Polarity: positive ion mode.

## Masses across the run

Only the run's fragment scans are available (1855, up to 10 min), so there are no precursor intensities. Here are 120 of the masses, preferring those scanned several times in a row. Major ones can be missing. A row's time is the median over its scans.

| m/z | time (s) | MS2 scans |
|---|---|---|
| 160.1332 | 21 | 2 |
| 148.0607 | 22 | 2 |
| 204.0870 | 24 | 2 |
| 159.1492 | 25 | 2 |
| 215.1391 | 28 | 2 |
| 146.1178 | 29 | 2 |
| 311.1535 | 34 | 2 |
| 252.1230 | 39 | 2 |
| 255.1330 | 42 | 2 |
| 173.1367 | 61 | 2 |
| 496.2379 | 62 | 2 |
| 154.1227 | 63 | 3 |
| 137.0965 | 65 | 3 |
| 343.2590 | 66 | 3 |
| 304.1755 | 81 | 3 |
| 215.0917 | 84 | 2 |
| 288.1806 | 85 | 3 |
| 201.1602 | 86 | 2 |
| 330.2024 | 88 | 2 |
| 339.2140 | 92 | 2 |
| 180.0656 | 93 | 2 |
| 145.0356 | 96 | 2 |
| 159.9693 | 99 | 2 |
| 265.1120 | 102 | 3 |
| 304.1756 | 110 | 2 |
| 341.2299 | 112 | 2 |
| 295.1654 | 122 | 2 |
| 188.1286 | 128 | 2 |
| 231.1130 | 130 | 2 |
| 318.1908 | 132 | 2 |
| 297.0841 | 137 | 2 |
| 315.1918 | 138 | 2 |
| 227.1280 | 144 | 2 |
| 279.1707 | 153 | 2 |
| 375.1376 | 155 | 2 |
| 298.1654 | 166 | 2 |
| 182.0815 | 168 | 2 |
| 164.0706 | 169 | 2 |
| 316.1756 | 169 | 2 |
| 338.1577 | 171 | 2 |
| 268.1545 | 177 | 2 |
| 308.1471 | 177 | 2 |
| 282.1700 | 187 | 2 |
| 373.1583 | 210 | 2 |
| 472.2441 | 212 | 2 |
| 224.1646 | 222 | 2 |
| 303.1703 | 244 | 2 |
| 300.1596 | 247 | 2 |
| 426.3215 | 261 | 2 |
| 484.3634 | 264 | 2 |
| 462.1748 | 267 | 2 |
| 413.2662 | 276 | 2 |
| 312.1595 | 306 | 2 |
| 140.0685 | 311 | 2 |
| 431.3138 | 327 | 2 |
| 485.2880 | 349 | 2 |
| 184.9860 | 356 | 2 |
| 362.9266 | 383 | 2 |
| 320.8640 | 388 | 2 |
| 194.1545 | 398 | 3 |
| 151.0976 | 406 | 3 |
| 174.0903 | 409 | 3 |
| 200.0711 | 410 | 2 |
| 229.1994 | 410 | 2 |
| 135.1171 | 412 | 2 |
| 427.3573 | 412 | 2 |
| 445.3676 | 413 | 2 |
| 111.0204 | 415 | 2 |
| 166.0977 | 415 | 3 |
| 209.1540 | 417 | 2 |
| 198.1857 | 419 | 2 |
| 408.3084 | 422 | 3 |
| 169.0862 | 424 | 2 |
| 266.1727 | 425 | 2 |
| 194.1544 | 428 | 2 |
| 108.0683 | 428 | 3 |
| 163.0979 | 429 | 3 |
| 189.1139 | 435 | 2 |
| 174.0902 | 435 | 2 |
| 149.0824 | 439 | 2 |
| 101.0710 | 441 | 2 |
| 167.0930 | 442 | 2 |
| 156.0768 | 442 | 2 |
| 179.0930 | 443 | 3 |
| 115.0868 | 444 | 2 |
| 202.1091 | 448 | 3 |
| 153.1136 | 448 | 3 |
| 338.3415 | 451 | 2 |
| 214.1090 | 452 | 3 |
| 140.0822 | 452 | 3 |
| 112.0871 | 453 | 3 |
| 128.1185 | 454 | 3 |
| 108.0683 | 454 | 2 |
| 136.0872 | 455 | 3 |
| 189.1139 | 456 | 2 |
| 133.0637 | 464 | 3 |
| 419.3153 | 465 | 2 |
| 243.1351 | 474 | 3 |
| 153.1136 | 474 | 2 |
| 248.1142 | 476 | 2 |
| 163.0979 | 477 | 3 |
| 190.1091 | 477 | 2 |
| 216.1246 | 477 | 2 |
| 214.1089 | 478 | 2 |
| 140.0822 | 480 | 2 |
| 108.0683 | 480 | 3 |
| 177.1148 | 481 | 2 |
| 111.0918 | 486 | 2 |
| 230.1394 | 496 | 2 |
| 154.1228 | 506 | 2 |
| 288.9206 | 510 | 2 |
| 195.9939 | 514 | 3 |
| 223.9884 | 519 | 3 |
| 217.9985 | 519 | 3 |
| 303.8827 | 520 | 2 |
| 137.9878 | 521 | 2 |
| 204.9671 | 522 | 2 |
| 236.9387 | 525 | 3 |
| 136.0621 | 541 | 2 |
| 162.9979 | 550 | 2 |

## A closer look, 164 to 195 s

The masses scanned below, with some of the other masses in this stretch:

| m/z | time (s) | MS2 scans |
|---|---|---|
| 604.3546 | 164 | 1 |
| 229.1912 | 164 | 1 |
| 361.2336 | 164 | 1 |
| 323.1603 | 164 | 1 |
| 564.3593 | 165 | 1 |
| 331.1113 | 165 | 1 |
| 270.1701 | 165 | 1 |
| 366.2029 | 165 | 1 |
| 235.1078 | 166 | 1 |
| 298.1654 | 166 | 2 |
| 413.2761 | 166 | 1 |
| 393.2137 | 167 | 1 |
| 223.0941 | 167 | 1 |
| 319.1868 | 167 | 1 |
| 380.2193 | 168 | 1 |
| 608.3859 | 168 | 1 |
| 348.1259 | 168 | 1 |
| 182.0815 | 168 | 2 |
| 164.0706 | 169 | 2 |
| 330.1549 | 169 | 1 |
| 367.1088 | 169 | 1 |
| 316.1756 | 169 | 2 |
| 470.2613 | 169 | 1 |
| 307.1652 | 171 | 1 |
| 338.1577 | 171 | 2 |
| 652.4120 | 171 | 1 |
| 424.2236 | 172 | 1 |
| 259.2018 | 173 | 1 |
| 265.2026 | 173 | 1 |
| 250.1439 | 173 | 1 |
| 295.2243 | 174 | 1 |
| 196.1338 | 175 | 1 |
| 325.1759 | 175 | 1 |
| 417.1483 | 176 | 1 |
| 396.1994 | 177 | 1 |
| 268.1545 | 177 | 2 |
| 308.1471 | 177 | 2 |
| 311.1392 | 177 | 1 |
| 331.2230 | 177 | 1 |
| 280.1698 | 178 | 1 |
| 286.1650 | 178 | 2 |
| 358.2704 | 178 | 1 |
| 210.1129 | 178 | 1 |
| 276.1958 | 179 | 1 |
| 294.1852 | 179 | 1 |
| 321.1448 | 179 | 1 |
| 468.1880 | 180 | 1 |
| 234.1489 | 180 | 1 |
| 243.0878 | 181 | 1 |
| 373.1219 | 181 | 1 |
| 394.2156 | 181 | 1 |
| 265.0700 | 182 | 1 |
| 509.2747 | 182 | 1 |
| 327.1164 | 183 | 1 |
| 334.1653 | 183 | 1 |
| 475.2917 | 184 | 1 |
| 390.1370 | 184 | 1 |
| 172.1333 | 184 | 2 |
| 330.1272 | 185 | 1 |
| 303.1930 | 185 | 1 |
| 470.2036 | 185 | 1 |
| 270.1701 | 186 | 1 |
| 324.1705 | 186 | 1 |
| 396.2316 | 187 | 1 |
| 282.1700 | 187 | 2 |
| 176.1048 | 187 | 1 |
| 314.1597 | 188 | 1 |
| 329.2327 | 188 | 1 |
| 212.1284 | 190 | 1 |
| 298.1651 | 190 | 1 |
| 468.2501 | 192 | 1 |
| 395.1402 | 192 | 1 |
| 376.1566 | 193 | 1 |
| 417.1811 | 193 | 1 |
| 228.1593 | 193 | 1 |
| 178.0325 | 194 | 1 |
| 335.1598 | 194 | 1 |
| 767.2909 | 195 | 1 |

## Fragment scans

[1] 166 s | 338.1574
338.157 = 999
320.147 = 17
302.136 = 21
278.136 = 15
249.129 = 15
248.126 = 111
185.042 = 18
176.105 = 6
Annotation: Fragments: 320.147 C15H23NNaO5+, 278.136 C13H21NNaO4+, 248.126 C12H19NNaO3+, 185.042 C6H10NaO5+, 176.105 C9H15NNaO+. Ion C15H25NNaO6+, likely [M+Na]+ of C15H25NO6; structure open.

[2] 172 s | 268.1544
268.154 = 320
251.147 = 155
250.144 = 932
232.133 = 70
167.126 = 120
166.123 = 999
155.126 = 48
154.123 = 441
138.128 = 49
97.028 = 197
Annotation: Ion formula C14H22NO4+; adduct and structure open.

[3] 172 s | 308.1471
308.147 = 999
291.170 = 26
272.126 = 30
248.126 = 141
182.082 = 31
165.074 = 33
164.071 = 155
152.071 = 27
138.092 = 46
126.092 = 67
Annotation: Losses from the precursor: 2 H2O to 272.126, C2H4O2 to 248.126. Fragment formulas: 248.126 C12H19NNaO3+, 164.071 C9H10NO2+. Best ion formula, uncertain: C14H23NNaO5+.

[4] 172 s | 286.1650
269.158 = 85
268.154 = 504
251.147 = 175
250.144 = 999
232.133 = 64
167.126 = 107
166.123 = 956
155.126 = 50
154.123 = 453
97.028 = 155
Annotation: Fragment formulas: 250.144 C14H20NO3+, 166.123 C10H16NO+. Ion C14H24NO5+, likely [M+H]+ of C14H23NO5; structure open.

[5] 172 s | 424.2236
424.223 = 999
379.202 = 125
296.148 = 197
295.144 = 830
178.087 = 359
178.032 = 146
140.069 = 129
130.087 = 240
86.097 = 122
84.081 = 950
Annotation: Losses from the precursor: CH3NO to 379.202. Formula candidates: C24H30N3O4+ 0.70. If right, neutral C24H29N3O4, [M+H]+. If C24H30N3O4+: peaks explained: 295.144 C18H19N2O2+, 84.081 C5H10N+. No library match.

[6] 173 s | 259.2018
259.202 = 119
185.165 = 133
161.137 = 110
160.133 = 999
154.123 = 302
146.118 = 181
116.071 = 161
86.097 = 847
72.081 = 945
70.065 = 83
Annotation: Peaks explained: 160.133 C8H18NO2+, 86.097 C5H12N+, 72.081 C4H10N+. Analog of H-Leu-Ile-OH (CCC(C)C(NC(=O)C(N)CC(C)C)C(=O)O); mass difference +14.0157, +CH2. Formula C13H26N2O3, [M+H]+. Treat the relationship as a lead only.

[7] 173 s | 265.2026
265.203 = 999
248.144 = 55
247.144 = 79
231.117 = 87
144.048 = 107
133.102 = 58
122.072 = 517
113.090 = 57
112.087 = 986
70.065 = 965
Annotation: Formula candidates: C14H25N4O+ 0.82. If right, neutral C14H24N4O, [M+H]+. If C14H25N4O+: assigned ions: 133.102 C10H13+, 122.072 C6H8N3+, 112.087 C5H10N3+, 70.065 C4H8N+. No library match.

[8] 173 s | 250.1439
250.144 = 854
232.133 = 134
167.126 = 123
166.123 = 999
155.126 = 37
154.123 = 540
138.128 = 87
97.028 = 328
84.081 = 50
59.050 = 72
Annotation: Comes out with scan 4, and together they fit one molecule, C14H23NO5, as [M+H]+ there and [M+H-2H2O]+ here. The ion is then C14H20NO3+.

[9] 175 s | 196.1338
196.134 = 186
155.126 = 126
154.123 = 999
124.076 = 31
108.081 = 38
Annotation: Losses from the precursor: C2H2O to 154.123. Best ion formula, uncertain: C11H18NO2+.

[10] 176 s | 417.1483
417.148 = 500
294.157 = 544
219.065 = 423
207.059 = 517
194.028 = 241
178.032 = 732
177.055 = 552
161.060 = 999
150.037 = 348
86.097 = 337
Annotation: Assigned product ions: 178.032 C9H8NOS+, 161.060 C10H9O2+. Ion C21H25N2O5S+, likely [M+H]+ of C21H24N2O5S; structure open. Class: Benzothiazepines.

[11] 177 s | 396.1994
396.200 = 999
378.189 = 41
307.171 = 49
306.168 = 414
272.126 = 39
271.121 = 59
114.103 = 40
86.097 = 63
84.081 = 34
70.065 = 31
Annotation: Formula candidates: C18H31NNaO7+ 0.75. If right, neutral C18H31NO7, [M+Na]+. If C18H31NNaO7+: assigned ions: 306.168 C15H25NNaO4+, 86.097 C5H12N+. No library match.

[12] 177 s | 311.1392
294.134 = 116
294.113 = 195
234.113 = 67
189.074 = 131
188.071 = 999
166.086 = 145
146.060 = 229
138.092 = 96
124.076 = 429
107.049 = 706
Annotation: Fragment formulas: 294.113 C18H16NO3+, 188.071 C11H10NO2+, 166.086 C9H12NO2+, 146.060 C9H8NO+, 124.076 C7H10NO+, 107.049 C7H7O+. Ion C18H19N2O3+, likely [M+H]+ of C18H18N2O3; structure open.

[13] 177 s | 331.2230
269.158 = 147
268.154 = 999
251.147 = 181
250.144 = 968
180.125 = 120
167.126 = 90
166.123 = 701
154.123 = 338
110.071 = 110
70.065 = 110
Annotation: Best ion formula, uncertain: C16H31N2O5+. This ion alone may not settle the call.

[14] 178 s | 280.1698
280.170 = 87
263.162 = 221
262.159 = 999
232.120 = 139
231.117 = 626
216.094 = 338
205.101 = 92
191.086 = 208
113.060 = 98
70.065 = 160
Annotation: Losses from the precursor: H2O to 262.159. [M+H]+ of C19H21NO, probably E-10-Hydroxynortriptyline, CNCCC=C1c2ccccc2CC(O)c2ccccc21. Class: Dibenzocycloheptenes.
Chance of each structure for C19H21NO [M+H]+: E-10-Hydroxynortriptyline, CNCCC=C1c2ccccc2CC(O)c2ccccc21 0.77; none of these 0.23

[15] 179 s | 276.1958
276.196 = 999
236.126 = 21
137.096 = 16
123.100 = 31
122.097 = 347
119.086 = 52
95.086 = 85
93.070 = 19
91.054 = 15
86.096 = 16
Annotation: Assigned ions: 137.096 C9H13O+, 122.097 C8H12N+, 119.086 C9H11+, 95.086 C7H11+, 93.070 C7H9+, 86.096 C5H12N+. Ion formula C17H26NO2+; adduct and structure open.

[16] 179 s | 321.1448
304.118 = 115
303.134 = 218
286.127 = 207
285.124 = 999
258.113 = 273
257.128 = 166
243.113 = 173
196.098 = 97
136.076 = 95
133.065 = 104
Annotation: Assigned product ions: 304.118 C16H18NO5+, 303.134 C16H19N2O4+, 285.124 C16H17N2O3+, 258.113 C15H16NO3+, 257.128 C15H17N2O2+, 243.113 C14H15N2O2+. Ion C16H21N2O5+, likely [M+H]+ of C16H20N2O5; structure open.

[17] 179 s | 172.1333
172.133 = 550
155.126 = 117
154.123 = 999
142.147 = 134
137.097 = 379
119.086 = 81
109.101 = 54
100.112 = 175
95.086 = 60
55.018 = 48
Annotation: Neutral losses: H2O (water) to 154.123. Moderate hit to gabapentin, NCC1(CC(=O)O)CCCCC1; C9H17NO2 as [M+H]+. The formula is firmer than the structure.

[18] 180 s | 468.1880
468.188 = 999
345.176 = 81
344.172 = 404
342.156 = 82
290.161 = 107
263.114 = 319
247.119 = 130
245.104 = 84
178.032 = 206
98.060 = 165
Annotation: Fragment formulas: 344.172 C17H22N5O3+, 263.114 C12H15N4O3+, 247.119 C12H15N4O2+, 98.060 C5H8NO+. Ion C23H26N5O6+, likely [M+H]+ of C23H25N5O6; structure open.
Chance of each structure for C23H25N5O6 [M+H]+: COc1cc2nc(N3CCN(C(=O)C4COc5ccc(O)cc5O4)CC3)nc(N)c2cc1OC 0.25; COc1cc2nc(N3CCN(C(=O)C4COc5cc(O)ccc5O4)CC3)nc(N)c2cc1OC 0.21; none of these 0.54

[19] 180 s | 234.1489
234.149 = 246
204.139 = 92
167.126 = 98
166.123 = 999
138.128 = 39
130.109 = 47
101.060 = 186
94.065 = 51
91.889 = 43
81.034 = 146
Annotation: Fragment formulas: 166.123 C10H16NO+, 101.060 C5H9O2+. Ion formula C14H20NO2+; adduct and structure open.

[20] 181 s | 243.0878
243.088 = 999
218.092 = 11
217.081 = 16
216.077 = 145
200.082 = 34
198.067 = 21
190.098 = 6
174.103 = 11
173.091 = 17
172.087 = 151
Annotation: Neutral losses: CHN (hydrogen cyanide) to 216.077. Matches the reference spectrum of lumichrome. Formula C12H10N4O2, ion [M+H]+, structure Cc1cc2nc3[nH]c(=O)[nH]c(=O)c3nc2cc1C. Isomers are not excluded.

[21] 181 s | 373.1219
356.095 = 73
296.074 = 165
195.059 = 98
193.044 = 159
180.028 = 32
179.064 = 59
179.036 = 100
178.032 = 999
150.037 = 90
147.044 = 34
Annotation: Assigned ions: 296.074 C17H14NO2S+, 195.059 C9H11N2OS+, 193.044 C9H9N2OS+, 178.032 C9H8NOS+. [M+H]+ of C19H20N2O4S; best candidate, uncertain: CC(=O)OC1C(=O)N(CCN)c2ccccc2SC1c1ccc(O)cc1.
Chance of each structure for C19H20N2O4S [M+H]+: CC(=O)OC1C(=O)N(CCN)c2ccccc2SC1c1ccc(O)cc1 0.65; none of these 0.35

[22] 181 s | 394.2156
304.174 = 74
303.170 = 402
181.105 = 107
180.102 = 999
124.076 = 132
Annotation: Fragments with one fitting formula: 124.076 C7H10NO+. Formula candidates: C20H32N3O3S+ 0.49. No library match.

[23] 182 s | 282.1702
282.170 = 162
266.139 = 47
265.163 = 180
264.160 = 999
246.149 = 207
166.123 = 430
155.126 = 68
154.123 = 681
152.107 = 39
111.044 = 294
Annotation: Ion C15H24NO4+, likely [M+H]+ of C15H23NO4; structure open.

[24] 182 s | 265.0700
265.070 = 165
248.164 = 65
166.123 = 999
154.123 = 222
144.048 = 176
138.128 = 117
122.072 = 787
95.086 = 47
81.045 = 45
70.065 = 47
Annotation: Elutes with scan 20, and together they fit one molecule, C12H10N4O2, as [M+H]+ there and [M+Na]+ here. The ion is then C12H10N4NaO2+.

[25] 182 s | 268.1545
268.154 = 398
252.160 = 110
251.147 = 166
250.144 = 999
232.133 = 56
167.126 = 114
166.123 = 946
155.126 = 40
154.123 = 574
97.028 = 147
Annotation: Comes out with scan 4, and together they fit one molecule, C14H23NO5, as [M+H]+ there and [M+H-H2O]+ here. So this ion is probably C14H22NO4+.

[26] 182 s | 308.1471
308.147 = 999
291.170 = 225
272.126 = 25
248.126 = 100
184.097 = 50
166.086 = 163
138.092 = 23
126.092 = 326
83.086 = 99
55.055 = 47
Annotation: Elutes with scan 4, and the two masses fit one molecule, C14H23NO5, as [M+H]+ there and [M+Na]+ here. The ion is then C14H23NNaO5+.

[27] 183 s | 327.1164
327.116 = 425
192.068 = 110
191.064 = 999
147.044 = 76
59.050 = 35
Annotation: Formula candidates: C18H19N2O2S+ 0.47; C12H20N2NaO7+ 0.19. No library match.

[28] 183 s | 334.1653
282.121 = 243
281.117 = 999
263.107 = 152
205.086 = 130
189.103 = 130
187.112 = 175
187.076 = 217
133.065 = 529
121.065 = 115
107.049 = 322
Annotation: Fragments: 281.117 C18H17O3+, 133.065 C9H9O+, 107.049 C7H7O+. Ion C18H24NO5+, likely [M+NH4]+ of C18H20O5; structure open.

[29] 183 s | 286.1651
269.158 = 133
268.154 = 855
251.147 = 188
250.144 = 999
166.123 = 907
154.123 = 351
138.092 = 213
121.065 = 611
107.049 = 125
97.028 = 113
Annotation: Fragment formulas: 268.154 C14H22NO4+, 250.144 C14H20NO3+, 166.123 C10H16NO+, 154.123 C9H16NO+, 138.092 C8H12NO+, 121.065 C8H9O+. Ion formula C14H24NO5+; adduct and structure open.

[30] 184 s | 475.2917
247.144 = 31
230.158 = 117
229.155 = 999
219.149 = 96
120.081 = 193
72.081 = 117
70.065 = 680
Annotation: Assigned ions: 229.155 C11H21N2O3+, 70.065 C4H8N+. Ion formula C25H39N4O5+; adduct and structure open.

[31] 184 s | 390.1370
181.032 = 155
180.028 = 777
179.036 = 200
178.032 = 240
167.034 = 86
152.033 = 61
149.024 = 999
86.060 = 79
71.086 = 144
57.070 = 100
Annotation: Fragments with one fitting formula: 86.060 C4H8NO+, 71.086 C5H11+, 57.070 C4H9+. No formula scored well. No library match.

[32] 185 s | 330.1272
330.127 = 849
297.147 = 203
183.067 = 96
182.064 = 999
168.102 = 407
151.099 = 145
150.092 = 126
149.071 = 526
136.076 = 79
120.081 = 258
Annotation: Assigned product ions: 182.064 C9H12NOS+, 149.071 C8H9N2O+. Level 2: Ufiprazole | C17H19N3O2S | [M+H]+ | COc1ccc2nc(SCc3ncc(C)c(OC)c3C)[nH]c2c1

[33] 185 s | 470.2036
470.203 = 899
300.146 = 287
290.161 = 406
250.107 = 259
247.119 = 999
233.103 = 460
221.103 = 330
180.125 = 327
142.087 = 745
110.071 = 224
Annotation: Fragments: 250.107 C13H16NO4+, 247.119 C12H15N4O2+, 233.103 C11H13N4O2+, 221.103 C10H13N4O2+, 180.125 C8H14N5+, 142.087 C7H12NO2+. Ion C23H28N5O6+, likely [M+H]+ of C23H27N5O6; structure open.

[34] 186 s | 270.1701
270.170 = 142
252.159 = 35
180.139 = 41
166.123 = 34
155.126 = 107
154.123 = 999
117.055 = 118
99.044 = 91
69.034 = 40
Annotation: Assigned ions: 180.139 C11H18NO+, 154.123 C9H16NO+, 117.055 C5H9O3+, 99.044 C5H7O2+, 69.034 C4H5O+. Ion C14H24NO4+, likely [M+H]+ of C14H23NO4; structure open.

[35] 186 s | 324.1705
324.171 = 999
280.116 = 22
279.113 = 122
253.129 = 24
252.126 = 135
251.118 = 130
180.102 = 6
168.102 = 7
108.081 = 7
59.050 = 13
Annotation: Losses from the precursor: C2H7N to 279.113. Tentatively COc1ccc(-c2nc3ccc(C)cn3c2CC(=O)N(C)C)cc1 or a related isomer (C19H21N3O2, [M+H]+).
Chance of each structure for C19H21N3O2 [M+H]+: COc1ccc(-c2nc3ccc(C)cn3c2CC(=O)N(C)C)cc1 0.13; Cc1ccc(-c2[nH]c3cc(=O)c(C)cn3c2CC(=O)N(C)C)cc1 0.06; Cc1ccc(-c2nc3c(O)cc(C)cn3c2CC(=O)N(C)C)cc1 0.05; none of these 0.76

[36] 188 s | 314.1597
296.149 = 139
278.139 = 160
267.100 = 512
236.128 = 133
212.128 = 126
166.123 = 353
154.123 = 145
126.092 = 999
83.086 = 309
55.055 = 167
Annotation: Fragment formulas: 166.123 C10H16NO+, 126.092 C7H12NO+, 83.086 C6H11+, 55.055 C4H7+. Ion formula C15H24NO6+; adduct and structure open.

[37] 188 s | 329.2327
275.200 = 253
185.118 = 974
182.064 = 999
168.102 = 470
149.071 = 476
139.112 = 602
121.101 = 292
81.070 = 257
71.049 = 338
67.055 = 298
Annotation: Losses from the precursor: 3 H2O to 275.200. Fragments with one fitting formula: 139.112 C9H15O+, 121.101 C9H13+, 81.070 C6H9+, 71.049 C4H7O+, 67.055 C5H7+. No formula scored well. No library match.

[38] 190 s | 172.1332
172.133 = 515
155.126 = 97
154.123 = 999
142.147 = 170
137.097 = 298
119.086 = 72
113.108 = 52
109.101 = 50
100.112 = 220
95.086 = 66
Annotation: The precursor loses H2O (water) to 154.123. Tentative: gabapentin (C9H17NO2, [M+H]+), C(N)C1(CC(=O)O)CCCCC1, or a close isomer.

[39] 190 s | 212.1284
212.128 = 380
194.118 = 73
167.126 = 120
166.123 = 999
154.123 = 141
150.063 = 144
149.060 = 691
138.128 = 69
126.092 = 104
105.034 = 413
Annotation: Assigned ions: 166.123 C10H16NO+, 149.060 C9H9O2+, 105.034 C7H5O+. Ion C11H18NO3+, likely [M+H]+ of C11H17NO3; structure open.

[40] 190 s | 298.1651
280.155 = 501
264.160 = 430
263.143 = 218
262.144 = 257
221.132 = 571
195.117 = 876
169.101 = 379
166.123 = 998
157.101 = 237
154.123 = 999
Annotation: Peaks explained: 280.155 C15H22NO4+, 169.101 C13H13+, 166.123 C10H16NO+, 154.123 C9H16NO+. Best ion formula, uncertain: C15H24NO5+.

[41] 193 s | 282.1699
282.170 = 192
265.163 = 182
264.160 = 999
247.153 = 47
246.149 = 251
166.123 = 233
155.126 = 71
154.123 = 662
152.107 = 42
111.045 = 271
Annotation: Peaks explained: 264.160 C15H22NO3+, 246.149 C15H20NO2+, 154.123 C9H16NO+, 111.045 C6H7O2+. Ion C15H24NO4+, likely [M+H]+ of C15H23NO4; structure open.

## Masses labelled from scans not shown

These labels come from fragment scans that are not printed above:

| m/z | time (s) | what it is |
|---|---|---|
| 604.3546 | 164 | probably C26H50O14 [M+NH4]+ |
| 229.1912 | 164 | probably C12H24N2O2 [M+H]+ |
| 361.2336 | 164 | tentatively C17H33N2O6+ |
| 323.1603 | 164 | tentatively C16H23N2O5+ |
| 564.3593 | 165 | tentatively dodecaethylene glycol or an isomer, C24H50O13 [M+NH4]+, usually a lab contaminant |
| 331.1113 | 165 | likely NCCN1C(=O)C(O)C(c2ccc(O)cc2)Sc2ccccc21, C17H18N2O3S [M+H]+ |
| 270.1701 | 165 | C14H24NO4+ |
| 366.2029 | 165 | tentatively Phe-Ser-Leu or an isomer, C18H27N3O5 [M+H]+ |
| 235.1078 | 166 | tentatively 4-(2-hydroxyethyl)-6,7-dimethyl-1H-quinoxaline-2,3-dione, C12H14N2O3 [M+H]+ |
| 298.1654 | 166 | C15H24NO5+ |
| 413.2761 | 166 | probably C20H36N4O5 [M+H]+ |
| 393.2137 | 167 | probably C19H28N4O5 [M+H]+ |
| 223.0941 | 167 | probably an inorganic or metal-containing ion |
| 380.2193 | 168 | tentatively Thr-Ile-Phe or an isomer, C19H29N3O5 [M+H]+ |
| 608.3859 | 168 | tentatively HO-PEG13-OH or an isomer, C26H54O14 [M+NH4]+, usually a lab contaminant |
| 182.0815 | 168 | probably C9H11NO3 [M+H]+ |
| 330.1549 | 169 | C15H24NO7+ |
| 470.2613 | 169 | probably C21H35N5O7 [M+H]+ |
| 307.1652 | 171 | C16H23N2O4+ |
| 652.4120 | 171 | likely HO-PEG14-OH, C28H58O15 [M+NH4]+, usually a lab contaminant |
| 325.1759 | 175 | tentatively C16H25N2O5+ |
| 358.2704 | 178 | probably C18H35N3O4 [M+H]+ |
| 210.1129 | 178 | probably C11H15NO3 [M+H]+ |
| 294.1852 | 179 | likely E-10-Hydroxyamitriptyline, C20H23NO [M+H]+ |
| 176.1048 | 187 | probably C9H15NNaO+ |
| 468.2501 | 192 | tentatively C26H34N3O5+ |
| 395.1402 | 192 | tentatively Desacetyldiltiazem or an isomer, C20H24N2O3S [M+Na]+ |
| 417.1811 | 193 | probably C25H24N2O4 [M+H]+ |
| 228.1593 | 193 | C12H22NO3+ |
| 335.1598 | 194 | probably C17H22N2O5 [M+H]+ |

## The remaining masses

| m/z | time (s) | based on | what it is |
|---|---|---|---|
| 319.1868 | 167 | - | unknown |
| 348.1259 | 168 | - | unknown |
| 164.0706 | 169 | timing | probably [M+H-H2O]+ of the molecule that gives 182.0815 (C9H11NO3) |
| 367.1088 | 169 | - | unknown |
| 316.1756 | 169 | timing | probably [M+H]+ of the molecule that gives 338.1577 (C15H25NO6) |
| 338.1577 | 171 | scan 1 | probably C15H25NO6 [M+Na]+ |
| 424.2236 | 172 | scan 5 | unknown |
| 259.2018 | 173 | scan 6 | probably C13H26N2O3 [M+H]+ |
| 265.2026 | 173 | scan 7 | unknown |
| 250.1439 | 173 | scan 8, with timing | probably [M+H-2H2O]+ of the molecule that gives 286.1650 (C14H23NO5) |
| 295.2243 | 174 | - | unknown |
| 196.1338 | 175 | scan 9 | tentatively C11H18NO2+ |
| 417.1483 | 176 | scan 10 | probably C21H24N2O5S [M+H]+ |
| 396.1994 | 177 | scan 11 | unknown |
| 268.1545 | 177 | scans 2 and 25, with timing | probably [M+H-H2O]+ of the molecule that gives 286.1650 (C14H23NO5) |
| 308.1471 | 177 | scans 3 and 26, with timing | probably [M+Na]+ of the molecule that gives 286.1650 (C14H23NO5) |
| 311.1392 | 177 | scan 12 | probably C18H18N2O3 [M+H]+ |
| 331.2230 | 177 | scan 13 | tentatively C16H31N2O5+ |
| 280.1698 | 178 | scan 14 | likely E-10-Hydroxynortriptyline, C19H21NO [M+H]+ |
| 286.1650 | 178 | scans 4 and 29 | probably C14H23NO5 [M+H]+ |
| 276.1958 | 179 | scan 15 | C17H26NO2+ |
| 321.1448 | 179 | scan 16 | probably C16H20N2O5 [M+H]+ |
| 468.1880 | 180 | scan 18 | probably C23H25N5O6 [M+H]+ |
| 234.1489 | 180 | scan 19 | C14H20NO2+ |
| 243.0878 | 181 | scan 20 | putatively lumichrome, C12H10N4O2 [M+H]+ |
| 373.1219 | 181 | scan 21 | tentatively CC(=O)OC1C(=O)N(CCN)c2ccccc2SC1c1ccc(O)cc1, C19H20N2O4S [M+H]+ |
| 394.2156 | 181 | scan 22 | unknown |
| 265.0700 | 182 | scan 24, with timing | probably [M+Na]+ of the molecule that gives 243.0878 (putatively lumichrome) |
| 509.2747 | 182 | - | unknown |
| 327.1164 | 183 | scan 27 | unknown |
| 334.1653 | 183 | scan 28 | probably C18H20O5 [M+NH4]+ |
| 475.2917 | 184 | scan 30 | C25H39N4O5+ |
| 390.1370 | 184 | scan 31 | unknown |
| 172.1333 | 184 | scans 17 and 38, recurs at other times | tentatively gabapentin or an isomer, C9H17NO2 [M+H]+ (perhaps background, or a peak's tail) |
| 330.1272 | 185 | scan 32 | putatively Ufiprazole, C17H19N3O2S [M+H]+ |
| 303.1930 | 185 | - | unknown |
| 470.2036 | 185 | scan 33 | probably C23H27N5O6 [M+H]+ |
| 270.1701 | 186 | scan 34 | probably C14H23NO4 [M+H]+ |
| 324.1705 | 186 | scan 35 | tentatively COc1ccc(-c2nc3ccc(C)cn3c2CC(=O)N(C)C)cc1 or an isomer, C19H21N3O2 [M+H]+ |
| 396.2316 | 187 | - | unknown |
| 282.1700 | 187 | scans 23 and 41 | probably C15H23NO4 [M+H]+ |
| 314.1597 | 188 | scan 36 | C15H24NO6+ |
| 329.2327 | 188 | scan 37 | unknown |
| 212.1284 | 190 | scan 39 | probably C11H17NO3 [M+H]+ |
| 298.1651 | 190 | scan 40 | tentatively C15H24NO5+ |
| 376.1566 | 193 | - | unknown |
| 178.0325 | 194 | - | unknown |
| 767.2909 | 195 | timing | probably [2M+Na]+ of the molecule that gives 395.1402 (tentatively Desacetyldiltiazem or an isomer) |

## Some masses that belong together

- At 168 s, 2 masses probably come from one molecule, C9H11NO3: 182.0815 [M+H]+ and 164.0706 [M+H-H2O]+.
- At 171 s, 2 masses probably come from one molecule, C15H25NO6: 338.1577 [M+Na]+ and 316.1756 [M+H]+.
- At 178 s, 4 masses probably come from one molecule, C14H23NO5: 286.1650 [M+H]+, 308.1471 [M+Na]+, 268.1545 [M+H-H2O]+ and 250.1439 [M+H-2H2O]+.
- At 181 s, 2 masses probably come from one molecule, putatively lumichrome (C12H10N4O2): 243.0878 [M+H]+ and 265.0700 [M+Na]+.
- At 192 s, 2 masses probably come from one molecule, tentatively Desacetyldiltiazem or an isomer (C20H24N2O3S): 395.1402 [M+Na]+ and 767.2909 [2M+Na]+.